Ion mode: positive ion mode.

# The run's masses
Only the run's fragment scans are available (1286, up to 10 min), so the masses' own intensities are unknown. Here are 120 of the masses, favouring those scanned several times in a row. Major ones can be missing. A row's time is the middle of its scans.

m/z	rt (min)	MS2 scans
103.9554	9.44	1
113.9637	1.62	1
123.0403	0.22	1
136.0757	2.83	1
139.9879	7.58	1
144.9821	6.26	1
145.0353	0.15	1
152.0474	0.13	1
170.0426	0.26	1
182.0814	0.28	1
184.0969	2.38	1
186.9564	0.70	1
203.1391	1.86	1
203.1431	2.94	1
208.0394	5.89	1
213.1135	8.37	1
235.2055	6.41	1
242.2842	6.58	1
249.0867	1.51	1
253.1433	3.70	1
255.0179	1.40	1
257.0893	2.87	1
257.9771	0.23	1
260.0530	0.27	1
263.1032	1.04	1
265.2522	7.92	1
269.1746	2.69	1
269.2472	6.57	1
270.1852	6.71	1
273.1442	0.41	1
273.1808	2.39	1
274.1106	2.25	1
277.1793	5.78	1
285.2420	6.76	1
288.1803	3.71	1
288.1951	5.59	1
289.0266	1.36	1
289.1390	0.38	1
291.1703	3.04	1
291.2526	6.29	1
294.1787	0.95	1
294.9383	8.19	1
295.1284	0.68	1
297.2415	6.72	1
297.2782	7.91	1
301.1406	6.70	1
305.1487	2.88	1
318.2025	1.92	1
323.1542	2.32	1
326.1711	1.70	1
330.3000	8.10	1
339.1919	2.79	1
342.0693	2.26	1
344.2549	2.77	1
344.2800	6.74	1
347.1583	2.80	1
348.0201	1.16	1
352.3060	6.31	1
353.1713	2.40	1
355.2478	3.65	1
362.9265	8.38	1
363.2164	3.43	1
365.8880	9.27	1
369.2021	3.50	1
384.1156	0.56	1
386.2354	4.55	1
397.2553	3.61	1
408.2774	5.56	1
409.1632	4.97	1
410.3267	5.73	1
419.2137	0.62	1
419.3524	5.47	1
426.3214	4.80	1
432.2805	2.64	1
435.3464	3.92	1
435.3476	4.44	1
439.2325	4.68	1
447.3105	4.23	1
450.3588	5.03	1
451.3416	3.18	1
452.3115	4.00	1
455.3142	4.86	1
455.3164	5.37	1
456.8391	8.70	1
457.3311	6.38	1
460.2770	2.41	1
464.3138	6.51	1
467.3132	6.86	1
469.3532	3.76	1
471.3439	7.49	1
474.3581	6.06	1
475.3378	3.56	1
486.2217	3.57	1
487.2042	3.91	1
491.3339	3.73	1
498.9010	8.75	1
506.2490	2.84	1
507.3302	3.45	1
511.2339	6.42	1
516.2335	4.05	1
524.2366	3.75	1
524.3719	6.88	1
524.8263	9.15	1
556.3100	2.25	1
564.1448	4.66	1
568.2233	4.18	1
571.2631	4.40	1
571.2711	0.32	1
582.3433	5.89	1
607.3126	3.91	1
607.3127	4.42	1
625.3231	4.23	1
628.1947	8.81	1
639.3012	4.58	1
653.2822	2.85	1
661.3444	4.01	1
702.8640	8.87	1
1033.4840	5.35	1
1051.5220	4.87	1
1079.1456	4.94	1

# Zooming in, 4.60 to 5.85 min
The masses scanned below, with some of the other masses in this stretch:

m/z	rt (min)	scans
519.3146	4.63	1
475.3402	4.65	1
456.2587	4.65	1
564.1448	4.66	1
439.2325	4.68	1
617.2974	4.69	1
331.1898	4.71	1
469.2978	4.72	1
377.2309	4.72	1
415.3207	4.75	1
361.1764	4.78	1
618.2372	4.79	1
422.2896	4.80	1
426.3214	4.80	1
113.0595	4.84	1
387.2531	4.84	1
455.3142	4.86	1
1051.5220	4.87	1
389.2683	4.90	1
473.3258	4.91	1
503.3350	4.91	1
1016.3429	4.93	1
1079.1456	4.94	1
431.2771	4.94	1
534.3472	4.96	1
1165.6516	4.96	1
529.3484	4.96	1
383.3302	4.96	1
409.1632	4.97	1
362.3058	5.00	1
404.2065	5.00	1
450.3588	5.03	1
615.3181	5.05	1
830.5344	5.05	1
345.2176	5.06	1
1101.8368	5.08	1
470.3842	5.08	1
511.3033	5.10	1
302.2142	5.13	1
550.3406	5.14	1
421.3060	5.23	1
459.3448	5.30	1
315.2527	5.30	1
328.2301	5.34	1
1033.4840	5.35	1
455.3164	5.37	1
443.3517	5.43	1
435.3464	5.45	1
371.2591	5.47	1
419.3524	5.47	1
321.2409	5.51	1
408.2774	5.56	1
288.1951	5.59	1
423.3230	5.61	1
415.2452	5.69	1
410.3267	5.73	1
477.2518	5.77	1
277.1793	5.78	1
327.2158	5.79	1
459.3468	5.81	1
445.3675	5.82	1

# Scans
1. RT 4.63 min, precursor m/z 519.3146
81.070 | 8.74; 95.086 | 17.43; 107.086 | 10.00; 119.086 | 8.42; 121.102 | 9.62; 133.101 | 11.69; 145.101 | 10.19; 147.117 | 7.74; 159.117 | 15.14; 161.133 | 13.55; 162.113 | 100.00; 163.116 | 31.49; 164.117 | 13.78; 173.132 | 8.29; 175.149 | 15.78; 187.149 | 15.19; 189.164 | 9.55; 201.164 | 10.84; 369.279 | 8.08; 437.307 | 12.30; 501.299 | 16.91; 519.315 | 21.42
Low-mass fragments fit 173.132 C13H17+, 161.133 C12H17+, 159.117 C12H15+, 147.117 C11H15+, 145.101 C11H13+, 133.101 C10H13+, 121.102 C9H13+, 119.086 C9H11+, 107.086 C8H11+, 95.086 C7H11+, 81.070 C6H9+. No formula scored well. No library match.

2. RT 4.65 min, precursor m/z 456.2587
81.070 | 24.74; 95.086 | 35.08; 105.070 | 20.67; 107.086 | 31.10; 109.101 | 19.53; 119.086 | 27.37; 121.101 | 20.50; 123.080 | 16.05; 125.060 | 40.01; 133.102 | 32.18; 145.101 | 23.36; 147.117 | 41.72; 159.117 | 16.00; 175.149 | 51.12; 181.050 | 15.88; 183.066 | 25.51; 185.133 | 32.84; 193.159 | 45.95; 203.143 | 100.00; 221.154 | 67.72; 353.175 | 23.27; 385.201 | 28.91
C23H38NO8+; most likely C23H34O8 as [M+NH4]+. No structure assigned. (p = 0.99).
Peak formulas, by exact mass: 81.070 C6H9+; 95.086 C7H11+; 105.070 C8H9+; 107.086 C8H11+; 109.101 C8H13+; 119.086 C9H11+; 121.101 C9H13+; 123.080 C8H11O+; 125.060 C7H9O2+; 133.102 C10H13+; 145.101 C11H13+; 147.117 C11H15+; 159.117 C12H15+; 175.149 C13H19+; 181.050 C9H9O4+; 183.066 C9H11O4+; 185.133 C14H17+; 193.159 C13H21O+; 203.143 C14H19O+; 221.154 C14H21O2+; 353.175 C22H25O4+; 385.201 C23H29O5+

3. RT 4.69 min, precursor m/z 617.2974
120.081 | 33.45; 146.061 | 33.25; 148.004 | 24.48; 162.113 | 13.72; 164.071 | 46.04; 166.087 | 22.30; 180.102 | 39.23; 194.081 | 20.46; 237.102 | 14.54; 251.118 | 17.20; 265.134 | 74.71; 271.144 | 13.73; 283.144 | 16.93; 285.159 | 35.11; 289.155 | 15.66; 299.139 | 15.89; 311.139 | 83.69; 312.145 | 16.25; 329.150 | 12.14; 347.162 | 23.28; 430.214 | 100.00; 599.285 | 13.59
C34H41N4O7+; most likely C34H40N4O7 as [M+H]+. No structure assigned. (p = 0.97).
Ranked candidates for C34H40N4O7 [M+H]+: 0.11 C=CC1=C(C)C(Cc2[nH]c(C3c4[nH]c(Cc5[nH]c(C=O)c(C)c5CC)c(C)c4C(O)C3C(=O)O)c(CCC(=O)O)c2C)NC1=O (in silico); 0.89 none of these
Peak formulas, by exact mass: 120.081 C8H10N+; 146.061 C9H8NO+; 162.113 C7H16NO3+; 164.071 C9H10NO2+; 166.087 C9H12NO2+; 180.102 C10H14NO2+; 194.081 C10H12NO3+; 237.102 C15H13N2O+; 251.118 C16H15N2O+; 265.134 C17H17N2O+; 271.144 C16H19N2O2+; 283.144 C17H19N2O2+; 285.159 C17H21N2O2+; 289.155 C16H21N2O3+; 299.139 C17H19N2O3+; 311.139 C18H19N2O3+; 329.150 C18H21N2O4+; 347.162 C18H23N2O5+; 430.214 C26H28N3O3+; 599.285 C34H39N4O6+ loss of H2O

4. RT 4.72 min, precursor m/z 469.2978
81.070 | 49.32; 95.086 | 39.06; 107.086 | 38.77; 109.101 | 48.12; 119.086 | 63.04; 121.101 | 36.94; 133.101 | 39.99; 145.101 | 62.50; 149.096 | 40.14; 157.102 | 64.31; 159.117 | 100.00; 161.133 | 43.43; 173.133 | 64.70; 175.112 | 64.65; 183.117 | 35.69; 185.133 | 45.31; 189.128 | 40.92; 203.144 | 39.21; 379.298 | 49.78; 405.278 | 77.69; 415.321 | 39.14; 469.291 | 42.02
Composition C29H41O5+; not identified further. (p = 1.00).
Peak formulas, by exact mass: 81.070 C6H9+; 95.086 C7H11+; 107.086 C8H11+; 109.101 C8H13+; 119.086 C9H11+; 121.101 C9H13+; 133.101 C10H13+; 145.101 C11H13+; 149.096 C10H13O+; 157.102 C12H13+; 159.117 C12H15+; 161.133 C12H17+; 173.133 C13H17+; 175.112 C12H15O+; 183.117 C14H15+; 185.133 C14H17+; 189.128 C13H17O+; 203.144 C14H19O+; 379.298 C27H39O+ loss of C2H2O4; 405.278 C28H37O2+ loss of CH2O2 + H2O; 469.291 C29H41O5+ (precursor)

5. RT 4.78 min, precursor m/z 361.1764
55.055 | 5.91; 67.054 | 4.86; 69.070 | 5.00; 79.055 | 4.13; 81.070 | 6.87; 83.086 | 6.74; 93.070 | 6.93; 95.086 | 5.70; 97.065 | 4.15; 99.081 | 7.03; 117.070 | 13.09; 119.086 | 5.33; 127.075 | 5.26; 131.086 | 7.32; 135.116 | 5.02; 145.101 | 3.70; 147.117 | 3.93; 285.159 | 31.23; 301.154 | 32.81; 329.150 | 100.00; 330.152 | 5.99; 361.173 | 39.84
Composition C19H25N2O5+; not identified further. (p = 0.97).
Peak formulas, by exact mass: 55.055 C4H7+; 67.054 C5H7+; 69.070 C5H9+; 79.055 C6H7+; 81.070 C6H9+; 83.086 C6H11+; 93.070 C7H9+; 95.086 C7H11+; 97.065 C6H9O+; 99.081 C6H11O+; 117.070 C9H9+; 119.086 C9H11+; 127.075 C7H11O2+; 131.086 C10H11+; 135.116 C10H15+; 285.159 C17H21N2O2+ loss of C2H4O3; 301.154 C17H21N2O3+ loss of C2H4O2; 329.150 C18H21N2O4+ loss of CH4O; 361.173 C19H25N2O5+ (precursor)

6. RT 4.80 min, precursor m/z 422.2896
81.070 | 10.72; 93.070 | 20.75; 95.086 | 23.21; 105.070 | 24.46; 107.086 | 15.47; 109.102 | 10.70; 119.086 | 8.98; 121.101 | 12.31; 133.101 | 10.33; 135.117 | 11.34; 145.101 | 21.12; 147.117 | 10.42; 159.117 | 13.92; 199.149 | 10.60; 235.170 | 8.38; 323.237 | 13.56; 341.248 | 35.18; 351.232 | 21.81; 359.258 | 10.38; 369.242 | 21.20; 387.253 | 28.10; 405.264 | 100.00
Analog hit: 12-Ketolithocholic acid | CC(CCC(=O)O)C1CCC2C3CCC4CC(O)CCC4(C)C3CC(=O)C12C | [M+NH4]+ | delta +13.9793 | +O -H2. Likely C24H36O5, observed as [M+NH4]+. Probably CH2 oxidized to a carbonyl; the site is not known. The scaffold is a hypothesis.
Peak formulas, by exact mass: 81.070 C6H9+; 93.070 C7H9+; 95.086 C7H11+; 105.070 C8H9+; 107.086 C8H11+; 109.102 C8H13+; 119.086 C9H11+; 121.101 C9H13+; 133.101 C10H13+; 135.117 C10H15+; 145.101 C11H13+; 147.117 C11H15+; 159.117 C12H15+; 199.149 C15H19+; 323.237 C23H31O+; 351.232 C24H31O2+; 369.242 C24H33O3+ loss of 2 H2O + NH3; 387.253 C24H35O4+ loss of H2O + NH3; 405.264 C24H37O5+ loss of NH3

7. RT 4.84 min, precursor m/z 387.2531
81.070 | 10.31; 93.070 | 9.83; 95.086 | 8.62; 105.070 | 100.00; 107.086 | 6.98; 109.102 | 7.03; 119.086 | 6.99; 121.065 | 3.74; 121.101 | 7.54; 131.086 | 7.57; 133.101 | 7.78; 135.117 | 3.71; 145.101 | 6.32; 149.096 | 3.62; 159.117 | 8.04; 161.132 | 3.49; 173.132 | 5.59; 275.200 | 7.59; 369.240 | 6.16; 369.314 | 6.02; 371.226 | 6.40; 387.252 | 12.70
Comes out with scan 6, and together they fit one molecule, C24H36O5, as [M+NH4]+ there and [M+H-H2O]+ here. The ion is then C24H35O4+.
Peak formulas, by exact mass: 81.070 C6H9+; 93.070 C7H9+; 95.086 C7H11+; 105.070 C8H9+; 107.086 C8H11+; 109.102 C8H13+; 119.086 C9H11+; 121.101 C9H13+; 131.086 C10H11+; 133.101 C10H13+; 145.101 C11H13+; 159.117 C12H15+; 173.132 C13H17+; 275.200 C18H27O2+; 387.252 C24H35O4+ (precursor)

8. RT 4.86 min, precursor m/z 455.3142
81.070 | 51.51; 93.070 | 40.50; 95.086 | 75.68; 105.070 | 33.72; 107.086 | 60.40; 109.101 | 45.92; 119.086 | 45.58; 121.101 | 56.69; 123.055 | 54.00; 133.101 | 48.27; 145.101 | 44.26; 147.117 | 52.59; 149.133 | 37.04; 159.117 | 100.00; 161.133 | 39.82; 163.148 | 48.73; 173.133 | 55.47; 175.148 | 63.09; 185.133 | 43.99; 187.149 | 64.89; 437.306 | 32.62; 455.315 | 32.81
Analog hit: enoxolone | CC1(C(=O)O)CCC2(C)CCC3(C)C(=CC(=O)C4C5(C)CCC(O)C(C)(C)C5CCC43C)C2C1 | [M+H-H2O]+ | delta +1.9793 | +O -CH2. That gives C29H43O4+. The formula is firmer than the structure.
Peak formulas, by exact mass: 81.070 C6H9+; 93.070 C7H9+; 95.086 C7H11+; 105.070 C8H9+; 107.086 C8H11+; 109.101 C8H13+; 119.086 C9H11+; 121.101 C9H13+; 133.101 C10H13+; 145.101 C11H13+; 147.117 C11H15+; 149.133 C11H17+; 159.117 C12H15+; 161.133 C12H17+; 163.148 C12H19+; 173.133 C13H17+; 175.148 C13H19+; 185.133 C14H17+; 187.149 C14H19+; 437.306 C29H41O3+ loss of H2O; 455.315 C29H43O4+ (precursor)

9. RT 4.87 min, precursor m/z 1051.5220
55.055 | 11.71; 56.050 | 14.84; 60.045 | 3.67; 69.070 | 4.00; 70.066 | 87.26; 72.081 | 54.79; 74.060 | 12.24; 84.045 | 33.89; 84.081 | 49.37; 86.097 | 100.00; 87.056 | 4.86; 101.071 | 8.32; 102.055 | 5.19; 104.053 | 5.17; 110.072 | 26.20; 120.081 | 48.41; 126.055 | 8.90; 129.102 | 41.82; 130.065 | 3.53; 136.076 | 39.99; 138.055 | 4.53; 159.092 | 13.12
Low-mass fragments fit 159.092 C10H11N2+, 120.081 C8H10N+, 102.055 C4H8NO2+, 101.071 C4H9N2O+, 86.097 C5H12N+, 84.081 C5H10N+, 84.045 C4H6NO+, 74.060 C3H8NO+, 72.081 C4H10N+, 70.066 C4H8N+, 56.050 C3H6N+, 55.055 C4H7+. No formula scored well. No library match.

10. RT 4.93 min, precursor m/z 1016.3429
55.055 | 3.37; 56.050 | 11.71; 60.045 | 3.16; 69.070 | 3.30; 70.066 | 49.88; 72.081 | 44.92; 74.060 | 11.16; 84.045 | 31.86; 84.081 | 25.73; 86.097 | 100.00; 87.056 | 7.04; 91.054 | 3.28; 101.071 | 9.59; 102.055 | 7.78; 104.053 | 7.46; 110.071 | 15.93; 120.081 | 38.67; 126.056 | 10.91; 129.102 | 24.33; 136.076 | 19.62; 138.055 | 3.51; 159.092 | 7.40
Low-mass fragments fit 159.092 C10H11N2+, 126.056 C6H8NO2+, 120.081 C8H10N+, 102.055 C4H8NO2+, 101.071 C4H9N2O+, 87.056 C3H7N2O+, 86.097 C5H12N+, 84.081 C5H10N+, 84.045 C4H6NO+, 74.060 C3H8NO+, 72.081 C4H10N+, 70.066 C4H8N+, 56.050 C3H6N+. No formula scored well. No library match.

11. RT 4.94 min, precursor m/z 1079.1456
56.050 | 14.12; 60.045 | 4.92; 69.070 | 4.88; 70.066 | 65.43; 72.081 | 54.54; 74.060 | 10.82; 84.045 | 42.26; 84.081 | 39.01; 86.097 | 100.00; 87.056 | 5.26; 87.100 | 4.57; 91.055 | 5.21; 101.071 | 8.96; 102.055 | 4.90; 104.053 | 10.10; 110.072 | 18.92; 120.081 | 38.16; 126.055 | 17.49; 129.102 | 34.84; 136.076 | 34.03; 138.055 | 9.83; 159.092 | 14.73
Low-mass fragments fit 159.092 C10H11N2+, 120.081 C8H10N+, 101.071 C4H9N2O+, 91.055 C7H7+, 87.056 C3H7N2O+, 86.097 C5H12N+, 84.081 C5H10N+, 84.045 C4H6NO+, 74.060 C3H8NO+, 72.081 C4H10N+, 70.066 C4H8N+, 56.050 C3H6N+. No formula scored well. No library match.

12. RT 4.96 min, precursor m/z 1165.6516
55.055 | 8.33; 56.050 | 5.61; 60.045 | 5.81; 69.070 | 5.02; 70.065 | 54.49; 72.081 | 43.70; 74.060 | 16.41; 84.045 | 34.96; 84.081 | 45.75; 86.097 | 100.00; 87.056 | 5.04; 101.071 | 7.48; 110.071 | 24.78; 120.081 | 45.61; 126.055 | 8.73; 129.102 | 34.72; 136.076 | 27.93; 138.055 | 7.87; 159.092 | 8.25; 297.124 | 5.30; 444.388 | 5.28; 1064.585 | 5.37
Low-mass fragments fit 159.092 C10H11N2+, 120.081 C8H10N+, 101.071 C4H9N2O+, 87.056 C3H7N2O+, 86.097 C5H12N+, 84.081 C5H10N+, 84.045 C4H6NO+, 74.060 C3H8NO+, 72.081 C4H10N+, 70.065 C4H8N+, 69.070 C5H9+, 60.045 C2H6NO+, 56.050 C3H6N+, 55.055 C4H7+. No formula scored well. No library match.

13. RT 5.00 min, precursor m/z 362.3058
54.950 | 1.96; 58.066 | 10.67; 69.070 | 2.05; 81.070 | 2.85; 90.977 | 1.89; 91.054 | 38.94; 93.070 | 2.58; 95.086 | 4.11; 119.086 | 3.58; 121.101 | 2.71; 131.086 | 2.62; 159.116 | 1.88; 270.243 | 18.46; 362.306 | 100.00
Composition C23H40NO2+; not identified further. (p = 1.00). Likely class: Benzene and substituted derivatives.
Peak formulas, by exact mass: 58.066 C3H8N+; 69.070 C5H9+; 81.070 C6H9+; 91.054 C7H7+; 93.070 C7H9+; 95.086 C7H11+; 119.086 C9H11+; 121.101 C9H13+; 131.086 C10H11+; 159.116 C12H15+; 270.243 C16H32NO2+ loss of C7H8; 362.306 C23H40NO2+ (precursor)

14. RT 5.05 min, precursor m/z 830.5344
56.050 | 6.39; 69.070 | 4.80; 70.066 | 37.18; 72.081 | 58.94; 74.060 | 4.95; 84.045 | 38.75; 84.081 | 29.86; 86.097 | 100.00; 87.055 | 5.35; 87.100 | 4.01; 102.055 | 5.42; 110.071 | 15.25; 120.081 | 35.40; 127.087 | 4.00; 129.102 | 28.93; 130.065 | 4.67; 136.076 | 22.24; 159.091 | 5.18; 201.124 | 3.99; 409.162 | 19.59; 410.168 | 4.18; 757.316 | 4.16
Low-mass fragments fit 159.091 C10H11N2+, 120.081 C8H10N+, 102.055 C4H8NO2+, 87.055 C3H7N2O+, 86.097 C5H12N+, 84.081 C5H10N+, 84.045 C4H6NO+, 72.081 C4H10N+, 70.066 C4H8N+, 56.050 C3H6N+. No formula scored well. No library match.

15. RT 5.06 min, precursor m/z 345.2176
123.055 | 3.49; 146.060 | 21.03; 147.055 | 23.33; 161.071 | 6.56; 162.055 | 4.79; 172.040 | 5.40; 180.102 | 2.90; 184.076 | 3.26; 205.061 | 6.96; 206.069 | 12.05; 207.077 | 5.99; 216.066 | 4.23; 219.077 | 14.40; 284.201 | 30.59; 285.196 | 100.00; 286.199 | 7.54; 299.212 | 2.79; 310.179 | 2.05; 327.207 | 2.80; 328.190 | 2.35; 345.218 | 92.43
C20H29N2O3+; most likely C20H28N2O3 as [M+H]+. No structure assigned. (p = 0.86).
Peak formulas, by exact mass: 146.060 C9H8NO+; 147.055 C8H7N2O+; 161.071 C9H9N2O+; 162.055 C9H8NO2+; 172.040 C10H6NO2+; 205.061 C10H9N2O3+; 206.069 C10H10N2O3+•; 207.077 C10H11N2O3+; 216.066 C12H10NO3+; 219.077 C11H11N2O3+; 284.201 C19H26NO+ loss of CH3NO2; 285.196 C18H25N2O+ loss of C2H4O2; 345.218 C20H29N2O3+ (precursor)

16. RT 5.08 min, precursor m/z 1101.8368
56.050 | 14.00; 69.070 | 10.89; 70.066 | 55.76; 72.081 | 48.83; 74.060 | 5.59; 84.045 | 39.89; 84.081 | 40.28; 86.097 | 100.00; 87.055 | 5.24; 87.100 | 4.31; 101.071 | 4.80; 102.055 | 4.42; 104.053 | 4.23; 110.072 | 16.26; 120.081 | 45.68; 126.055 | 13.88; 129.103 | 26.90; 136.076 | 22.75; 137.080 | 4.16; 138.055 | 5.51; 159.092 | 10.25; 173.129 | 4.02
Low-mass fragments fit 159.092 C10H11N2+, 136.076 C8H10NO+, 129.103 C6H13N2O+, 120.081 C8H10N+, 87.055 C3H7N2O+, 86.097 C5H12N+, 84.081 C5H10N+, 84.045 C4H6NO+, 74.060 C3H8NO+, 72.081 C4H10N+, 70.066 C4H8N+, 69.070 C5H9+, 56.050 C3H6N+. No formula scored well. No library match.

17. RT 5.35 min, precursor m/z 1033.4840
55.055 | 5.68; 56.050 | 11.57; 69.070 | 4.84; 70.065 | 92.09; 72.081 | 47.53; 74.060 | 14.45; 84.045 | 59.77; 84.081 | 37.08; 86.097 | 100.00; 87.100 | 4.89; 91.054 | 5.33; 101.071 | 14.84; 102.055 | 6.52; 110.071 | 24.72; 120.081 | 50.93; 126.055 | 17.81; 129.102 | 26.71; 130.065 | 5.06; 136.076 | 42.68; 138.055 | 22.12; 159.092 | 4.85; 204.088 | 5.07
Low-mass fragments fit 130.065 C9H8N+, 120.081 C8H10N+, 110.071 C5H8N3+, 102.055 C4H8NO2+, 101.071 C4H9N2O+, 91.054 C7H7+, 86.097 C5H12N+, 84.081 C5H10N+, 84.045 C4H6NO+, 74.060 C3H8NO+, 72.081 C4H10N+, 70.065 C4H8N+, 56.050 C3H6N+, 55.055 C4H7+. No formula scored well. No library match.

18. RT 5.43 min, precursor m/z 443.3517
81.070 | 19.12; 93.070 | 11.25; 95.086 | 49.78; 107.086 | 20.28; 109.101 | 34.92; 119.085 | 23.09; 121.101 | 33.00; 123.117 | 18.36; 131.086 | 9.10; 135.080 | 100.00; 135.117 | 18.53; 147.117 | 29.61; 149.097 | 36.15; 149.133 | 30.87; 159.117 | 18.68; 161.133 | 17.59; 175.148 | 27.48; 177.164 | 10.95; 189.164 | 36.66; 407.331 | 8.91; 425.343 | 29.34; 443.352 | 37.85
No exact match. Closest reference: Enoxolone, CC1(C(=O)O)CCC2(C)CCC3(C)C(=C2C1)CC(=O)C1C2(C)CCC(O)C(C)(C)C2CCC13C ([M+H]+ 471.3469), shifted by -27.9949 (-CO). Formula C29H46O3, [M+H]+. Treat the relationship as a lead only.
Peak formulas, by exact mass: 81.070 C6H9+; 93.070 C7H9+; 95.086 C7H11+; 107.086 C8H11+; 109.101 C8H13+; 119.085 C9H11+; 121.101 C9H13+; 123.117 C9H15+; 131.086 C10H11+; 135.080 C9H11O+; 135.117 C10H15+; 147.117 C11H15+; 149.097 C10H13O+; 149.133 C11H17+; 159.117 C12H15+; 161.133 C12H17+; 175.148 C13H19+; 177.164 C13H21+; 189.164 C14H21+; 407.331 C29H43O+ loss of 2 H2O; 425.343 C29H45O2+ loss of H2O; 443.352 C29H47O3+ (precursor)

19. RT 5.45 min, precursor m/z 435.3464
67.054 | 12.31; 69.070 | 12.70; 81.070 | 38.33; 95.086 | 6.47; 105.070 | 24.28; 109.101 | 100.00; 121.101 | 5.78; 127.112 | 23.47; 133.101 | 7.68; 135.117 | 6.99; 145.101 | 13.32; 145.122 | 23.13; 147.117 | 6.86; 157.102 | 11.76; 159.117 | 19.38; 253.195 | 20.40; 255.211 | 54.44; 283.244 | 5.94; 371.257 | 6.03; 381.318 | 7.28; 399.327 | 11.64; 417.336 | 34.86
C27H47O4+; most likely C27H46O4 as [M+H]+. No structure assigned. (p = 0.82). Likely class: Steroids and steroid derivatives.
Peak formulas, by exact mass: 67.054 C5H7+; 69.070 C5H9+; 81.070 C6H9+; 95.086 C7H11+; 105.070 C8H9+; 109.101 C8H13+; 121.101 C9H13+; 127.112 C8H15O+; 133.101 C10H13+; 135.117 C10H15+; 145.101 C11H13+; 145.122 C8H17O2+; 147.117 C11H15+; 157.102 C12H13+; 159.117 C12H15+; 381.318 C27H41O+ loss of 3 H2O; 399.327 C27H43O2+ loss of 2 H2O; 417.336 C27H45O3+ loss of H2O

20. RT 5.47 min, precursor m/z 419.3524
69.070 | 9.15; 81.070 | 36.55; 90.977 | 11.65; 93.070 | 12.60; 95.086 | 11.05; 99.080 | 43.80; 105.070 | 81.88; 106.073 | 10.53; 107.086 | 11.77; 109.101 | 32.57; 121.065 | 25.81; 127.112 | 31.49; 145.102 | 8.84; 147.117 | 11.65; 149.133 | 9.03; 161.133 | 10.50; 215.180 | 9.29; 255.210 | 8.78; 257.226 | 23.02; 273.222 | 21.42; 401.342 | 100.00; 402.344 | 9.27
C27H47O3+; most likely C27H46O3 as [M+H]+. No structure assigned. (p = 0.95). Likely class: Steroids and steroid derivatives.
Ranked candidates for C27H46O3 [M+H]+: 0.06 CC1CCC(C(C)C2C(O)CC3C4CCC5CC(O)CCC5(C)C4CCC32C)OC1; 0.05 20,22-dihydroxycholesterol, CC(C)CCC(O)C(C)(O)C1CCC2C3CC=C4CC(O)CCC4(C)C3CCC21C; 0.04 CC(C(O)CCC(C)(C)O)C1CCC2C3CC=C4CC(O)CCC4(C)C3CCC12C; 0.85 none of these
Peak formulas, by exact mass: 69.070 C5H9+; 81.070 C6H9+; 93.070 C7H9+; 95.086 C7H11+; 99.080 C6H11O+; 105.070 C8H9+; 107.086 C8H11+; 109.101 C8H13+; 121.065 C8H9O+; 127.112 C8H15O+; 145.102 C11H13+; 147.117 C11H15+; 149.133 C11H17+; 161.133 C12H17+; 215.180 C16H23+; 257.226 C19H29+; 273.222 C19H29O+; 401.342 C27H45O2+ loss of H2O

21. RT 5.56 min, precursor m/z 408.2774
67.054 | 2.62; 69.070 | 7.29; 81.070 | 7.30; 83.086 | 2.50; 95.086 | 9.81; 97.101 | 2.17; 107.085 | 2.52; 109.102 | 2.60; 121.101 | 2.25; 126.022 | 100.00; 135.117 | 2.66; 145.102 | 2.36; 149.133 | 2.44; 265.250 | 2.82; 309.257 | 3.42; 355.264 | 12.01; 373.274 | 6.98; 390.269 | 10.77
C20H42NO5S+; most likely C20H41NO5S as [M+H]+. No structure assigned. (p = 0.97). Likely class: Fatty Acyls.
Ranked candidates for C20H41NO5S [M+H]+: 0.10 CCCCCCC(O)CCCCCCCCCCC(=O)NCCS(=O)(=O)O (in silico); 0.90 none of these
Peak formulas, by exact mass: 69.070 C5H9+; 81.070 C6H9+; 95.086 C7H11+; 126.022 C2H8NO3S+; 390.269 C20H40NO4S+ loss of H2O

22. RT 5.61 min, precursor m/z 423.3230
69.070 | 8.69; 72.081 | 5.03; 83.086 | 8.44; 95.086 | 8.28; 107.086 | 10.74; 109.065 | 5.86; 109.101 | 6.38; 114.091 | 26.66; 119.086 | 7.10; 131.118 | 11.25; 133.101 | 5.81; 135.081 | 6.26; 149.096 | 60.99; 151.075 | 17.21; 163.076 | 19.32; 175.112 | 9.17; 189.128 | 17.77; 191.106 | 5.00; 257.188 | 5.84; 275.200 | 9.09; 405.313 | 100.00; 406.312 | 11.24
Composition C24H43N2O4+; not identified further. (p = 0.92).
Peak formulas, by exact mass: 69.070 C5H9+; 72.081 C4H10N+; 83.086 C6H11+; 95.086 C7H11+; 107.086 C8H11+; 109.065 C7H9O+; 109.101 C8H13+; 114.091 C6H12NO+; 119.086 C9H11+; 131.118 C6H15N2O+; 133.101 C10H13+; 135.081 C9H11O+; 149.096 C10H13O+; 151.075 C9H11O2+; 163.076 C10H11O2+; 175.112 C12H15O+; 189.128 C13H17O+; 191.106 C12H15O2+; 275.200 C18H27O2+; 405.313 C24H41N2O3+ loss of H2O

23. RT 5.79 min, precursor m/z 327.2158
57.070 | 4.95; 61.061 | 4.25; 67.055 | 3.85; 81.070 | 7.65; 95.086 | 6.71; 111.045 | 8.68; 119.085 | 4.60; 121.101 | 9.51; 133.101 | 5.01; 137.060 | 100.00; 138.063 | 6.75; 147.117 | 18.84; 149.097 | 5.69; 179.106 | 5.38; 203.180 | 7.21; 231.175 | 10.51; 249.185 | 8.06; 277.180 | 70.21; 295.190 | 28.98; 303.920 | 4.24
C18H31O5+; most likely C18H30O5 as [M+H]+. No structure assigned. (p = 0.95).
Ranked candidates for C18H30O5 [M+H]+: 0.41 11-(2-methoxy-3,4-dimethyl-5-oxofuran-2-yl)undecanoic acid, COC1(CCCCCCCCCCC(=O)O)OC(=O)C(C)=C1C; 0.11 COC(=O)CCCCCCCCCCC1(O)OC(=O)C(C)=C1C; 0.48 none of these
Peak formulas, by exact mass: 57.070 C4H9+; 81.070 C6H9+; 95.086 C7H11+; 111.045 C6H7O2+; 119.085 C9H11+; 121.101 C9H13+; 133.101 C10H13+; 137.060 C8H9O2+; 147.117 C11H15+; 149.097 C10H13O+; 179.106 C11H15O2+; 203.180 C15H23+; 231.175 C16H23O+; 249.185 C16H25O2+ loss of C2H6O3; 277.180 C17H25O3+; 295.190 C17H27O4+ loss of CH4O

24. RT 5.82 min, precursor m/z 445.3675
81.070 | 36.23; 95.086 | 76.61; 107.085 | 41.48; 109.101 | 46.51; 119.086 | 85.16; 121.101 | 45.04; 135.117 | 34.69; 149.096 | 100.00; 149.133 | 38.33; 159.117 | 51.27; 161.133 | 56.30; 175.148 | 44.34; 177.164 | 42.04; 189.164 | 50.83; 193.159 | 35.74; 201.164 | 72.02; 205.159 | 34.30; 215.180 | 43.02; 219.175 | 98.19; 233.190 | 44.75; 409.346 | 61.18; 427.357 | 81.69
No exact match. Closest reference: Panaxadiol, CC1(C)CCCC(C)(C2CCC3(C)C2C(O)CC2C4(C)CCC(O)C(C)(C)C4CCC23C)O1 ([M+H-H2O]+ 443.3884), shifted by +1.9793 (+O -CH2). That gives C29H49O3+. The formula is firmer than the structure.
Peak formulas, by exact mass: 81.070 C6H9+; 95.086 C7H11+; 107.085 C8H11+; 109.101 C8H13+; 119.086 C9H11+; 121.101 C9H13+; 135.117 C10H15+; 149.096 C10H13O+; 149.133 C11H17+; 159.117 C12H15+; 161.133 C12H17+; 175.148 C13H19+; 177.164 C13H21+; 189.164 C14H21+; 193.159 C13H21O+; 201.164 C15H21+; 205.159 C14H21O+; 215.180 C16H23+; 219.175 C15H23O+; 409.346 C29H45O+ loss of 2 H2O; 427.357 C29H47O2+ loss of H2O

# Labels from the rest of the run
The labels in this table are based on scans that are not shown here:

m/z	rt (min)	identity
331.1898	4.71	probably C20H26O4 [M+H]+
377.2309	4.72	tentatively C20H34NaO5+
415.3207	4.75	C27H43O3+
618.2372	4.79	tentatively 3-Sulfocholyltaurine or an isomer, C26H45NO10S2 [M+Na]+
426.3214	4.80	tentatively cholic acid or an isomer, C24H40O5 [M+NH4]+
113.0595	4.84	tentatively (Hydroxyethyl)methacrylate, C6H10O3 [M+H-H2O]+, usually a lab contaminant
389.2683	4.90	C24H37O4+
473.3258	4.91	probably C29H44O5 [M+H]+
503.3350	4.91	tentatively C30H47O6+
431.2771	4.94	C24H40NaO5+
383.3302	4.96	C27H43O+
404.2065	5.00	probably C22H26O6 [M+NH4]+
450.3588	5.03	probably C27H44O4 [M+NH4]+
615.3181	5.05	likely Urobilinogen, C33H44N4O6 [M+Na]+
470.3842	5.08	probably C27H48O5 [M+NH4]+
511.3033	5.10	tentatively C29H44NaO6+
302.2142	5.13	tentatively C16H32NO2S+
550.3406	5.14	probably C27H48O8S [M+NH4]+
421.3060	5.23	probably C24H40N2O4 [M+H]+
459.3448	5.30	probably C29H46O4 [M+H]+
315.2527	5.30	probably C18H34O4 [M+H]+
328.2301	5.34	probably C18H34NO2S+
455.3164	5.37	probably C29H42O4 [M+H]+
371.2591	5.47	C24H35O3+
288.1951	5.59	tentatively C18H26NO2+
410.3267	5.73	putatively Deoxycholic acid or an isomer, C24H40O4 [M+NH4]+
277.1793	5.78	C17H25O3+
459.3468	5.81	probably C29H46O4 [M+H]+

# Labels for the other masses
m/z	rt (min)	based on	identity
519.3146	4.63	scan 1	unknown
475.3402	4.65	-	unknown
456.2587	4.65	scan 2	probably C23H34O8 [M+NH4]+
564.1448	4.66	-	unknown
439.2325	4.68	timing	probably [M+H]+ of the molecule that gives 456.2587 (C23H34O8)
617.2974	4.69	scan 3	probably C34H40N4O7 [M+H]+
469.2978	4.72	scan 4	C29H41O5+
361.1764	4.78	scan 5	C19H25N2O5+
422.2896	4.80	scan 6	probably C24H36O5 [M+NH4]+
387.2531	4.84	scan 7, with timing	probably [M+H-H2O]+ of the molecule that gives 422.2896 (C24H36O5)
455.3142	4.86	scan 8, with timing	probably [M+H-H2O]+ of the molecule that gives 473.3258 (C29H44O5)
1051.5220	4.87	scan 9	unknown
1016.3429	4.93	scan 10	unknown
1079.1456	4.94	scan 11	unknown
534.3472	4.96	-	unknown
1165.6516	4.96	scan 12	unknown
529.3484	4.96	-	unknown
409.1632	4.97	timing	probably [M+Na]+ of the molecule that gives 404.2065 (C22H26O6)
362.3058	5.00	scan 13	C23H40NO2+
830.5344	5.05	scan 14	unknown
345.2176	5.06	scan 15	probably C20H28N2O3 [M+H]+
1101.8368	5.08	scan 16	unknown
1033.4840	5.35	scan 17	unknown
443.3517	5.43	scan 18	probably C29H46O3 [M+H]+
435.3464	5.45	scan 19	probably C27H46O4 [M+H]+
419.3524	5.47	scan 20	probably C27H46O3 [M+H]+
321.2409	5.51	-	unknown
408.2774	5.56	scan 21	probably C20H41NO5S [M+H]+
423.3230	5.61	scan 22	C24H43N2O4+
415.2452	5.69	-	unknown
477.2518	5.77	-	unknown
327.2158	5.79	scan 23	probably C18H30O5 [M+H]+
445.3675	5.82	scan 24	C29H49O3+

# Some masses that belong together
- At 4.65 min, 2 masses probably come from one molecule, C23H34O8: 456.2587 [M+NH4]+ and 439.2325 [M+H]+.
- At 4.80 min, 2 masses probably come from one molecule, C24H36O5: 422.2896 [M+NH4]+ and 387.2531 [M+H-H2O]+.
- At 4.91 min, 2 masses probably come from one molecule, C29H44O5: 473.3258 [M+H]+ and 455.3142 [M+H-H2O]+.
- At 5.00 min, 2 masses probably come from one molecule, C22H26O6: 404.2065 [M+NH4]+ and 409.1632 [M+Na]+.